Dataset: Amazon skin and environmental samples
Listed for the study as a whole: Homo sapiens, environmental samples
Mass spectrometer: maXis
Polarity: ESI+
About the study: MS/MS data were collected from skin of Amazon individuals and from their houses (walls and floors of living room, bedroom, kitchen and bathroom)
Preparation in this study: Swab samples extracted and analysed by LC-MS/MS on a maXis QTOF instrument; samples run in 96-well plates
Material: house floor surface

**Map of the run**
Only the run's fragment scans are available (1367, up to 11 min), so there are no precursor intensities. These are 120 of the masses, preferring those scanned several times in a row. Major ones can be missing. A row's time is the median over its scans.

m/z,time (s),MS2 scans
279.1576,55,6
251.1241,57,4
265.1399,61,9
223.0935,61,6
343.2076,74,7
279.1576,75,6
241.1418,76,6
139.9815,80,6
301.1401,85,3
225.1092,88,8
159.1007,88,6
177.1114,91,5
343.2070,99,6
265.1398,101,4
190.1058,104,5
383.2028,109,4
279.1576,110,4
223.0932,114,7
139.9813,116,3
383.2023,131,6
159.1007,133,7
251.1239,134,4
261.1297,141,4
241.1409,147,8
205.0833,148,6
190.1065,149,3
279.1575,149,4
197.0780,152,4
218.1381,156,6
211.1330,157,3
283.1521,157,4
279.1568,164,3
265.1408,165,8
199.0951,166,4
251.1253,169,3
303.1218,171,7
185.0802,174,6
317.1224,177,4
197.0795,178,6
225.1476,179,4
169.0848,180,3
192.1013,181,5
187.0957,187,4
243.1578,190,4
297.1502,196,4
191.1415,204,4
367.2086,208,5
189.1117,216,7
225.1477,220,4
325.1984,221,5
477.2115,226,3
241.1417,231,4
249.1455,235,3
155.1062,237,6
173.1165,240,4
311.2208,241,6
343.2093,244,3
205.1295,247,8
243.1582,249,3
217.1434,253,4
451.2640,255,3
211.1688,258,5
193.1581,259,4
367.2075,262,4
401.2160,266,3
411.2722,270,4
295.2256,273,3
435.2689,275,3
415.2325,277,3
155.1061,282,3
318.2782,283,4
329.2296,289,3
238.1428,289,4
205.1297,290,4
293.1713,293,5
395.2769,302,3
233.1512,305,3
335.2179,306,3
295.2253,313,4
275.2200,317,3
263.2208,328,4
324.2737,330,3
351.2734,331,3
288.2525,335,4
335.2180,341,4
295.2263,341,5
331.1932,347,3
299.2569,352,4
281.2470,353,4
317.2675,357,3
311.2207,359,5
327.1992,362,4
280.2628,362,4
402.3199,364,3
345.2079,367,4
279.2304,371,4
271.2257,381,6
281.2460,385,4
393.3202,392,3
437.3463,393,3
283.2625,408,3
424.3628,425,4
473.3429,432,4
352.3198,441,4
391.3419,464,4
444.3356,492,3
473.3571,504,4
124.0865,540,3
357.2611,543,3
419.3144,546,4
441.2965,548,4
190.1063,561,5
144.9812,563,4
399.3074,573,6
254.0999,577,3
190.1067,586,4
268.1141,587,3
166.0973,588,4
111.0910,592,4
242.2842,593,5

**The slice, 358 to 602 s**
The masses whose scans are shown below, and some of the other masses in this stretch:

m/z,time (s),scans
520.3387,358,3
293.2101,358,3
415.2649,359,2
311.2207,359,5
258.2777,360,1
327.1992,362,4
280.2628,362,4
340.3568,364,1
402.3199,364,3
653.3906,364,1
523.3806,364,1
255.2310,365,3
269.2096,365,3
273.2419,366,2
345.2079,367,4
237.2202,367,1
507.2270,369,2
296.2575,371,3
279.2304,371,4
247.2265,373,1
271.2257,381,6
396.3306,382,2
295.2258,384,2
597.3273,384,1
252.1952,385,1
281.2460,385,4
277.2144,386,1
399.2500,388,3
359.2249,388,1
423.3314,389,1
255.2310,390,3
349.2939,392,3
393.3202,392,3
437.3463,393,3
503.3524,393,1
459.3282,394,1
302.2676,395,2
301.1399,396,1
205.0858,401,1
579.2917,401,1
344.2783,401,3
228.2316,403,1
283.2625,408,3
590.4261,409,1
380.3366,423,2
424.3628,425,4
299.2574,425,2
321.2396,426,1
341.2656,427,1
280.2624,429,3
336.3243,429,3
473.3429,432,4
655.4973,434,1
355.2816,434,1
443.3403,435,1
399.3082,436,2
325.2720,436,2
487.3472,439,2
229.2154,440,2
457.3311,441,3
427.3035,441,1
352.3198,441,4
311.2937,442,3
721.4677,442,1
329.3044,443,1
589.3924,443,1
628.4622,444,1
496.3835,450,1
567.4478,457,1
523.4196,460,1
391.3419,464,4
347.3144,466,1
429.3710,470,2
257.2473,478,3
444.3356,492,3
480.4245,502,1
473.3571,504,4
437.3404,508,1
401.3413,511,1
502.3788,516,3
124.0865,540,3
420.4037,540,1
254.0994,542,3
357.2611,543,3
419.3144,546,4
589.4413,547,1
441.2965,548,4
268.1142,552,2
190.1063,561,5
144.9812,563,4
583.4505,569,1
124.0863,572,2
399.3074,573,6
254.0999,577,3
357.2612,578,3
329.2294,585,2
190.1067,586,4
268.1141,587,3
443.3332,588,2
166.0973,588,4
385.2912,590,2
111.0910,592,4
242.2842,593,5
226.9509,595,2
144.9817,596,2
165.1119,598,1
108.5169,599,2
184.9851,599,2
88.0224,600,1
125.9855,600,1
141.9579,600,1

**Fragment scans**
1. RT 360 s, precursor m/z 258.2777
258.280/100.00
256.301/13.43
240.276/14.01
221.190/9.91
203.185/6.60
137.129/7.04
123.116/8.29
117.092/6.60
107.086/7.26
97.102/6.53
Best ion formula, uncertain: C16H36NO+. A better scan would help confirm this.

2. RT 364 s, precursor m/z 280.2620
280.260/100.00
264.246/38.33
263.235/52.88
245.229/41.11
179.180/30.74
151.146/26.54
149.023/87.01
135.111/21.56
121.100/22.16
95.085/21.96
Mass differences fit NH3 to 263.235. Low-mass fragments fit 95.085 C7H11+. No confident formula. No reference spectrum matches.

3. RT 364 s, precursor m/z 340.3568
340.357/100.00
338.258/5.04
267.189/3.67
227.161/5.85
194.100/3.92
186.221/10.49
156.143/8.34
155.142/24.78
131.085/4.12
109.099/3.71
Best ion formula, uncertain: C22H46NO+. A better scan would help confirm this.

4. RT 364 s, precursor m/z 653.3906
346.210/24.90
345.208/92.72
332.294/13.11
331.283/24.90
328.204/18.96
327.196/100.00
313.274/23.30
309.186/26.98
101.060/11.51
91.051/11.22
Best ion formula, uncertain: C35H57O11+.
Peak formulas, by exact mass: 101.060 C5H9O2+; 309.186 C21H25O2+; 313.274 C19H37O3+; 327.196 C21H27O3+; 328.204 C21H28O3+•; 331.283 C19H39O4+; 345.208 C21H29O4+

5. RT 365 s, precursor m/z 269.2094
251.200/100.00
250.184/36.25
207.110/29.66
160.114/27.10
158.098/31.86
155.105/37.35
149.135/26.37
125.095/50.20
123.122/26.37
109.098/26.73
The ion is C16H29O3+. A better scan would help confirm this. Some main peaks are unassigned, so the spectrum may be mixed.

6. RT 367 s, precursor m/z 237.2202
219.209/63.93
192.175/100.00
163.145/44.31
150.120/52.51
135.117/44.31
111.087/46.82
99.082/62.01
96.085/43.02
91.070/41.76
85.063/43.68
Mass differences fit H2O to 219.209. Low-mass fragments fit 135.117 C10H15+. No confident formula. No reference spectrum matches.

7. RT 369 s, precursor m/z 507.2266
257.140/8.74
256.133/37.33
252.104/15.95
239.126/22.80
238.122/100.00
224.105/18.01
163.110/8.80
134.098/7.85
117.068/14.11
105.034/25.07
Tentatively Asperphenamate, O=C(NC(COC(=O)C(Cc1ccccc1)NC(=O)c1ccccc1)Cc1ccccc1)c1ccccc1 (C32H30N2O4, [M+H]+). A better scan would help confirm this.
Peak formulas, by exact mass: 105.034 C7H5O+; 224.105 C12H16O4+•; 238.122 C16H16NO+; 256.133 C16H18NO2+
Ranked candidates for C32H30N2O4 [M+H]+: 66% Asperphenamate, O=C(NC(COC(=O)C(Cc1ccccc1)NC(=O)c1ccccc1)Cc1ccccc1)c1ccccc1; 14% Aurantiamide benzoate, O=C(NC(Cc1ccccc1)C(=O)NC(COC(=O)c1ccccc1)Cc1ccccc1)c1ccccc1; 20% none of these

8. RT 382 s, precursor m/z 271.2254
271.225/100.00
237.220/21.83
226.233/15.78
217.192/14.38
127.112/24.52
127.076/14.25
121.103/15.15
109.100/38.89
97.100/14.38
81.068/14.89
The ion is C16H31O3+. A better scan would help confirm this.

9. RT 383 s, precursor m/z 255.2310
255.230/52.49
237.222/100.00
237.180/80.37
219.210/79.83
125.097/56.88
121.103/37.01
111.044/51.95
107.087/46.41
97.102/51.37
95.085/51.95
Best ion formula, uncertain: C16H31O2+.

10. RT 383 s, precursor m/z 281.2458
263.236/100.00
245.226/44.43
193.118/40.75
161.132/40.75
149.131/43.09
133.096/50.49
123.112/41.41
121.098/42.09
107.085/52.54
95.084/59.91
The ion is C18H33O2+. A better scan would help confirm this. Some main peaks are unassigned, so the spectrum may be mixed.

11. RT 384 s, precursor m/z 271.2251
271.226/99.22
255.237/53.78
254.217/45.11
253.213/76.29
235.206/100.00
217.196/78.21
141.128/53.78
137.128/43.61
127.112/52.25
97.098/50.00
Best ion formula, uncertain: C16H31O3+. A better scan would help confirm this.

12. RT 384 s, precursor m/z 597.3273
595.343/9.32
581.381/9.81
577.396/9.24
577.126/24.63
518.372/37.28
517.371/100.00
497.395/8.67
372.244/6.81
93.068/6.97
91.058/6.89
[M+Na]+ of C26H54O11S; a weak lead is CCCCCCCCCCCCOCCOCCOCCOCCOCCOCCOCCOS(=O)(=O)O or something close to it. A better scan would help confirm this.
Peak formulas, by exact mass: 91.058 C4H11S+; 517.371 C26H54NaO8+ loss of SO3

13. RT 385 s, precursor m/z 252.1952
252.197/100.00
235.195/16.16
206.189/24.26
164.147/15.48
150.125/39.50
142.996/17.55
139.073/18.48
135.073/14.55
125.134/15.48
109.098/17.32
Best ion formula, uncertain: C15H26NO2+.

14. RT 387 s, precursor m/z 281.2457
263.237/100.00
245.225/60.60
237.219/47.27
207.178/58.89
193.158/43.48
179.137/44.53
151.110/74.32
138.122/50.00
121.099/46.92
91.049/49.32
Mass differences fit 2 H2O to 245.225. No confident formula. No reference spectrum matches.

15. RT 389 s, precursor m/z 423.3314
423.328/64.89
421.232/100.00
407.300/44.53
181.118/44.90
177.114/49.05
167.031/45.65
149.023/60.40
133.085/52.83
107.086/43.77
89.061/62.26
Low-mass fragments fit 107.086 C8H11+. No confident formula. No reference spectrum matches.

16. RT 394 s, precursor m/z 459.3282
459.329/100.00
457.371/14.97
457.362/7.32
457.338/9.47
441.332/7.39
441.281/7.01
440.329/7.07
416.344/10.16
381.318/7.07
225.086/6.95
Best ion formula, uncertain: C23H48NaO7+. This ion alone may not settle the call.

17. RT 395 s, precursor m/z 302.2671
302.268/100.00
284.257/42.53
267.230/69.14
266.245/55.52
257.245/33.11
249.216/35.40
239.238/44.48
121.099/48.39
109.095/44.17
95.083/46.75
Best ion formula, uncertain: C17H36NO3+. A better scan would help confirm this. Some main peaks are unassigned, so the spectrum may be mixed.

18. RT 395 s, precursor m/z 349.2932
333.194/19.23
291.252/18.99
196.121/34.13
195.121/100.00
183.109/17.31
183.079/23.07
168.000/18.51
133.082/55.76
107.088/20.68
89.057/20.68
Best ion formula, uncertain: C19H41O5+. A better scan would help confirm this. Some main peaks are unassigned, so the spectrum may be mixed.

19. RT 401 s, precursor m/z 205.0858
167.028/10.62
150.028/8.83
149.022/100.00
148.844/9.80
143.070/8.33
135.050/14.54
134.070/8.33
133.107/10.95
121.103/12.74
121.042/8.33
Best ion formula, uncertain: C12H13O3+.

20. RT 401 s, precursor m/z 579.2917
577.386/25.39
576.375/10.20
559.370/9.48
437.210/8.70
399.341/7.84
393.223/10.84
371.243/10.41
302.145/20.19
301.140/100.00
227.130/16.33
Best ion formula, uncertain: C32H44NaO8+. A better scan would help confirm this.
Peak formulas, by exact mass: 301.140 C16H22NaO4+; 437.210 C30H29O3+

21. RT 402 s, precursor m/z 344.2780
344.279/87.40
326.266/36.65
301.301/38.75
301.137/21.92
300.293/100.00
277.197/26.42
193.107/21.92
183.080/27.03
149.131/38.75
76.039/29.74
Best ion formula, uncertain: C19H38NO4+. A better scan would help confirm this. Some main peaks are unassigned, so the spectrum may be mixed.

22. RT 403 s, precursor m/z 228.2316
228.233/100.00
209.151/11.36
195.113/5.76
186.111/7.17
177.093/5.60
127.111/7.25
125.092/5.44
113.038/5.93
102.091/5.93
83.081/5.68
Best ion formula, uncertain: C14H30NO+. A better scan would help confirm this.

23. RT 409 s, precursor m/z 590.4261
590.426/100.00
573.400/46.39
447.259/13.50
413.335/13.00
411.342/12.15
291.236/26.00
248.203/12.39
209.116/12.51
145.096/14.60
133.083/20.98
Best ion formula, uncertain: C31H60NO9+. A better scan would help confirm this.

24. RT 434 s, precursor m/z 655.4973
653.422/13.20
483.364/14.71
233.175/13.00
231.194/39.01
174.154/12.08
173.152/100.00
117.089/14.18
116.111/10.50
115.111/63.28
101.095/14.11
Likely formula C34H70O11 ([M+H]+, ion C34H71O11+). A better scan would help confirm this.
Peak formulas, by exact mass: 173.152 C10H21O2+; 231.194 C13H27O3+; 233.175 C12H25O4+
Ranked candidates for C34H70O11 [M+H]+: 34% CCCCCCCCCCCCCCOCCOCCOCCOCCOCCOCCOCCOCCOCCOCCO; 66% none of these

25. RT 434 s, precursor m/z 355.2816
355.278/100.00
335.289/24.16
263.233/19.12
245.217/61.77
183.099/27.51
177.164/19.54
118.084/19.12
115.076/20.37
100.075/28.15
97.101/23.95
Low-mass fragments fit 115.076 C6H11O2+, 97.101 C7H13+. No confident formula. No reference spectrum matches.

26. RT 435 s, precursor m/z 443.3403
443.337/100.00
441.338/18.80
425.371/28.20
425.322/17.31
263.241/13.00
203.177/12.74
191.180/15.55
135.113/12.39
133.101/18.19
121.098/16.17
Low-mass fragments fit 133.101 C10H13+. No confident formula. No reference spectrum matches.

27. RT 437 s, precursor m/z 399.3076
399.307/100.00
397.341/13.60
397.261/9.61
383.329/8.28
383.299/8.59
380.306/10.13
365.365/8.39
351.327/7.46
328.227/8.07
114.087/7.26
Best ion formula, uncertain: C21H44NaO5+. This ion alone may not settle the call.

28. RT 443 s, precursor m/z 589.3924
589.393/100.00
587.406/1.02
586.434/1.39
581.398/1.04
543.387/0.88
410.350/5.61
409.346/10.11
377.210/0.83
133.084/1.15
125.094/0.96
No confident formula. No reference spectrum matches.

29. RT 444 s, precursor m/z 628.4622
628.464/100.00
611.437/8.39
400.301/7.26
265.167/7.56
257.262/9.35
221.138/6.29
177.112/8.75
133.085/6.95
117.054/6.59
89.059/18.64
Mass differences fit NH3 to 611.437. Low-mass fragments fit 117.054 C5H9O3+. No confident formula. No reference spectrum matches.

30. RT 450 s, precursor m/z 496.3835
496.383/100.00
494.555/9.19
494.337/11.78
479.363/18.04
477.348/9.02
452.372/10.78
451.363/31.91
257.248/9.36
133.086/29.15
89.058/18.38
Mass differences fit CH3NO to 451.363. No confident formula. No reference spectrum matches.

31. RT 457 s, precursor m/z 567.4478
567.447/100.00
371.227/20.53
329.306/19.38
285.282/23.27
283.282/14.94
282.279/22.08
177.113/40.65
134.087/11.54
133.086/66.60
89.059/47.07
[M+H]+ of C30H62O9; a weak lead is CCCCCCCCCCCCCCOCCOCCOCCOCCOCCOCCOCCOCCO or something close to it.
Peak formulas, by exact mass: 89.059 C4H9O2+; 133.086 C6H13O3+; 177.113 C8H17O4+; 329.306 C20H41O3+; 371.227 C16H35O9+; 567.447 C30H63O9+ (precursor)
Ranked candidates for C30H62O9 [M+H]+: 30% CCCCCCCCCCCCCCOCCOCCOCCOCCOCCOCCOCCOCCO; 70% none of these

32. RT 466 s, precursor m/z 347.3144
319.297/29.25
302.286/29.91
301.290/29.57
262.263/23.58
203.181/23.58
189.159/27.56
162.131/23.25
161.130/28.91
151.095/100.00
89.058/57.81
Best ion formula, uncertain: C20H43O4+. A better scan would help confirm this. Some main peaks are unassigned, so the spectrum may be mixed.

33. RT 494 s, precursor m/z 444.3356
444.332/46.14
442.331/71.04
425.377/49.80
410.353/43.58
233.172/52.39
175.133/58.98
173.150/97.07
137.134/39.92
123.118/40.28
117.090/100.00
Low-mass fragments fit 123.118 C9H15+. No confident formula. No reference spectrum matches.

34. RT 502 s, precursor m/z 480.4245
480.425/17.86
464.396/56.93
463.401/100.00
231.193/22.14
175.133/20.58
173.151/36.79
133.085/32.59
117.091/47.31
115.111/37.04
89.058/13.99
Best ion formula, uncertain: C26H58NO6+. A better scan would help confirm this.
Peak formulas, by exact mass: 115.111 C7H15O+; 117.091 C6H13O2+; 175.133 C9H19O3+; 463.401 C26H55O6+ loss of NH3; 464.396 C25H54NO6+ loss of CH4; 480.425 C26H58NO6+ (precursor)

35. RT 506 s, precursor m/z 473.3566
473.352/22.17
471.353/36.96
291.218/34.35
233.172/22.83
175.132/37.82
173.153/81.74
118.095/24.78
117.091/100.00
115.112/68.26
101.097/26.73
Low-mass fragments fit 117.091 C6H13O2+, 101.097 C6H13O+. No confident formula. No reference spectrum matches.

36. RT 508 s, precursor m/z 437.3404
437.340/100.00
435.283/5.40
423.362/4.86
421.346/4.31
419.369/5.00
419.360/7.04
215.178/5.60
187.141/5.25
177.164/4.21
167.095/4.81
Best ion formula, uncertain: C30H45O2+. A better scan would help confirm this.

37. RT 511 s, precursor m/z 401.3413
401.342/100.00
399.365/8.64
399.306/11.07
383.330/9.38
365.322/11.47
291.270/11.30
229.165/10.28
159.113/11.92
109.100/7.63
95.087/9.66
The ion is C27H45O2+.

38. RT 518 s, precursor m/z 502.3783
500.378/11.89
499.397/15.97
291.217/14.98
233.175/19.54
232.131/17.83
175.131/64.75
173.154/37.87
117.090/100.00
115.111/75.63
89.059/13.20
Low-mass fragments fit 173.154 C10H21O2+, 89.059 C4H9O2+. No confident formula. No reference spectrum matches.

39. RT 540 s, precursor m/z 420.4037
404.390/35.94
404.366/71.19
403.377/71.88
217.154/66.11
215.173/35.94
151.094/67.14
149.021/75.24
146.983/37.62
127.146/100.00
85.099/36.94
Best ion formula, uncertain: C24H54NO4+. A better scan would help confirm this. Some main peaks are unassigned, so the spectrum may be mixed.

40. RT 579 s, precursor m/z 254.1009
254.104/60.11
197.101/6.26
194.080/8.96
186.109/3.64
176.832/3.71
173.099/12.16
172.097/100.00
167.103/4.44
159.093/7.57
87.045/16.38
Low-mass fragments fit 172.097 C8H14NO3+, 87.045 C4H7O2+. Ranked ion formulas (unconfirmed): C12H16NO5+, score 0.24. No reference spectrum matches.

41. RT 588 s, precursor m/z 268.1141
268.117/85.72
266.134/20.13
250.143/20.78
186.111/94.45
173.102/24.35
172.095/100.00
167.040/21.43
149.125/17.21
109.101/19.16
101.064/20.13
Best ion formula, uncertain: C11H19NNaO5+. A better scan would help confirm this.

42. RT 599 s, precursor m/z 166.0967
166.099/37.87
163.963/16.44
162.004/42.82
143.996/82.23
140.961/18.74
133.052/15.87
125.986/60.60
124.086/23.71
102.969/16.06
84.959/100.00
Mass differences fit C2H2O to 124.086. Low-mass fragments fit 124.086 C6H10N3+. No confident formula. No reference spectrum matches.

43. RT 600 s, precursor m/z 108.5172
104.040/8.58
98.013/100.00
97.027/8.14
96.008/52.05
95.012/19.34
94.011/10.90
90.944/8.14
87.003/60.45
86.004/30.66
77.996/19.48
No confident formula. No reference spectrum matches.

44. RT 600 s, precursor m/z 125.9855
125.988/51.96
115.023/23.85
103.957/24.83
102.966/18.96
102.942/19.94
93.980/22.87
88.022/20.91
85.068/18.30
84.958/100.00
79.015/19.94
Reads as inorganic or metal-containing ion. A better scan would help confirm this.

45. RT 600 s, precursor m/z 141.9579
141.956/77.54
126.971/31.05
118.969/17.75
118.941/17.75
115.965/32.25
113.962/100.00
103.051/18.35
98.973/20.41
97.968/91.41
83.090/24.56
Best ion formula, uncertain: C2HNNaO3S+. A better scan would help confirm this. Some main peaks are unassigned, so the spectrum may be mixed.

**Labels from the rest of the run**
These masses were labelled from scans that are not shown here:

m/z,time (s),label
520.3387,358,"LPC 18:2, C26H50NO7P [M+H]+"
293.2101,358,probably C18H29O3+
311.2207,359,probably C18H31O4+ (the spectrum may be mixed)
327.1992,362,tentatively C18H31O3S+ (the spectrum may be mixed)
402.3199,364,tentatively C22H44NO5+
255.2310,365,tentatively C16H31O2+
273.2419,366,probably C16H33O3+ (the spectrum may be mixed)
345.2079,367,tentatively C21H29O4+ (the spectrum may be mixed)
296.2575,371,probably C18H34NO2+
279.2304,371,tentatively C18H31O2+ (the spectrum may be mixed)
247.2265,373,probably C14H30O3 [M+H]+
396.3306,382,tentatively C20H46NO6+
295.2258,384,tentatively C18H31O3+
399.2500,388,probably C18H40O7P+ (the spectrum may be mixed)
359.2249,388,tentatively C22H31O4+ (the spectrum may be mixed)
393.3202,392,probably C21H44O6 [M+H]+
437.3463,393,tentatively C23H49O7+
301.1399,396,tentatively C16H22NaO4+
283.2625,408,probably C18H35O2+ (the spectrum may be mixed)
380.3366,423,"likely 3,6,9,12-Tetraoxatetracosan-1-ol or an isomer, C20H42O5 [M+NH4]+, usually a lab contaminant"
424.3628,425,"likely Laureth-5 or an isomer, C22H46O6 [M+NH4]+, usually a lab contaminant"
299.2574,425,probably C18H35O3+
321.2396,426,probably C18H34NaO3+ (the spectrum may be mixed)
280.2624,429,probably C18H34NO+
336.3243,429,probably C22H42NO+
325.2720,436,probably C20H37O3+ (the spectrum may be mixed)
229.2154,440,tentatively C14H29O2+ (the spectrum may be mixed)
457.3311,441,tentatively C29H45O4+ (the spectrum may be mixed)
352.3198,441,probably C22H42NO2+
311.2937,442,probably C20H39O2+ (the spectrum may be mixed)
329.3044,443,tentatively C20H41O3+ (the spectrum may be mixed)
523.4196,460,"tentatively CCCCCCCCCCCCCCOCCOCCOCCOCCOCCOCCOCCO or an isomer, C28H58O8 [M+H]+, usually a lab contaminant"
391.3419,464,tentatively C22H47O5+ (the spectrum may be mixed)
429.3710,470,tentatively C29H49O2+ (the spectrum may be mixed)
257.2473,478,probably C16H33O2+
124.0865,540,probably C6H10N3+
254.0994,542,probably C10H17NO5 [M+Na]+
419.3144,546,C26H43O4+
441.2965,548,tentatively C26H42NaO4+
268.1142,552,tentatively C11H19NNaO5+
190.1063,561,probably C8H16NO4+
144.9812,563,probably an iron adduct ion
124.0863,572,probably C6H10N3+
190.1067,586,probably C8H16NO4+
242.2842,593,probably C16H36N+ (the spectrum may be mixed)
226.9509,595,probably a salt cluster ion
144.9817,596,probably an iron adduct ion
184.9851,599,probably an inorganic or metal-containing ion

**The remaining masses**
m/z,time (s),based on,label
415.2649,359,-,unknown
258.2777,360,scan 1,tentatively C16H36NO+
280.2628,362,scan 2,unknown
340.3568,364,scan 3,tentatively C22H46NO+
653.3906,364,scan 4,tentatively C35H57O11+
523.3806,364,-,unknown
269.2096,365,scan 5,probably C16H29O3+ (the spectrum may be mixed)
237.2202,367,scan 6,unknown
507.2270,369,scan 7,"tentatively Asperphenamate, C32H30N2O4 [M+H]+"
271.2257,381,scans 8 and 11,probably C16H31O3+
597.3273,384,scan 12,"tentatively CCCCCCCCCCCCOCCOCCOCCOCCOCCOCCOCCOS(=O)(=O)O or an isomer, C26H54O11S [M+Na]+, usually a lab contaminant"
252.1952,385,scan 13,tentatively C15H26NO2+
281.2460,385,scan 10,probably C18H33O2+ (the spectrum may be mixed)
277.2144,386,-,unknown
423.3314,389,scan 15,unknown
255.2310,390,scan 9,tentatively C16H31O2+
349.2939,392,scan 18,tentatively C19H41O5+ (the spectrum may be mixed)
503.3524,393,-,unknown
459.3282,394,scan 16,tentatively C23H48NaO7+
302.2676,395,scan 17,tentatively C17H36NO3+ (the spectrum may be mixed)
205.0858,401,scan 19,tentatively C12H13O3+
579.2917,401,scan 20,tentatively C32H44NaO8+
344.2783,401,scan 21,tentatively C19H38NO4+ (the spectrum may be mixed)
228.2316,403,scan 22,tentatively C14H30NO+
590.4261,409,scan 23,tentatively C31H60NO9+
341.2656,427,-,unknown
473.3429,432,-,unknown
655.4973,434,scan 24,probably C34H70O11 [M+H]+
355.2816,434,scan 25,unknown
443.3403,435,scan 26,unknown
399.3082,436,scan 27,tentatively C21H44NaO5+
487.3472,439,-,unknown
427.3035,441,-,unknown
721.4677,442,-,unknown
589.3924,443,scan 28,unknown
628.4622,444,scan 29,unknown
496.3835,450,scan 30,unknown
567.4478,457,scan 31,"tentatively CCCCCCCCCCCCCCOCCOCCOCCOCCOCCOCCOCCOCCO or an isomer, C30H62O9 [M+H]+, usually a lab contaminant"
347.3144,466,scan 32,tentatively C20H43O4+ (the spectrum may be mixed)
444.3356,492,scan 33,unknown
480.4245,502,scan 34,tentatively C26H58NO6+
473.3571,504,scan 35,unknown
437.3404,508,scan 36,tentatively C30H45O2+
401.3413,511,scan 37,probably C27H45O2+
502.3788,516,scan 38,unknown
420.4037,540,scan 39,tentatively C24H54NO4+ (the spectrum may be mixed)
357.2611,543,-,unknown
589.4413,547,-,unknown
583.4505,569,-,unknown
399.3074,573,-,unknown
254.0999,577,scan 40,unknown
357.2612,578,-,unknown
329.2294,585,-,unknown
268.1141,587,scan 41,tentatively C11H19NNaO5+
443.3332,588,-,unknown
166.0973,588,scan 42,unknown
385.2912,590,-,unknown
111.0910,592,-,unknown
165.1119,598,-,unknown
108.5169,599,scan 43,unknown
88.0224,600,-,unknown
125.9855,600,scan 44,probably an inorganic or metal-containing ion
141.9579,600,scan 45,tentatively C2HNNaO3S+ (the spectrum may be mixed)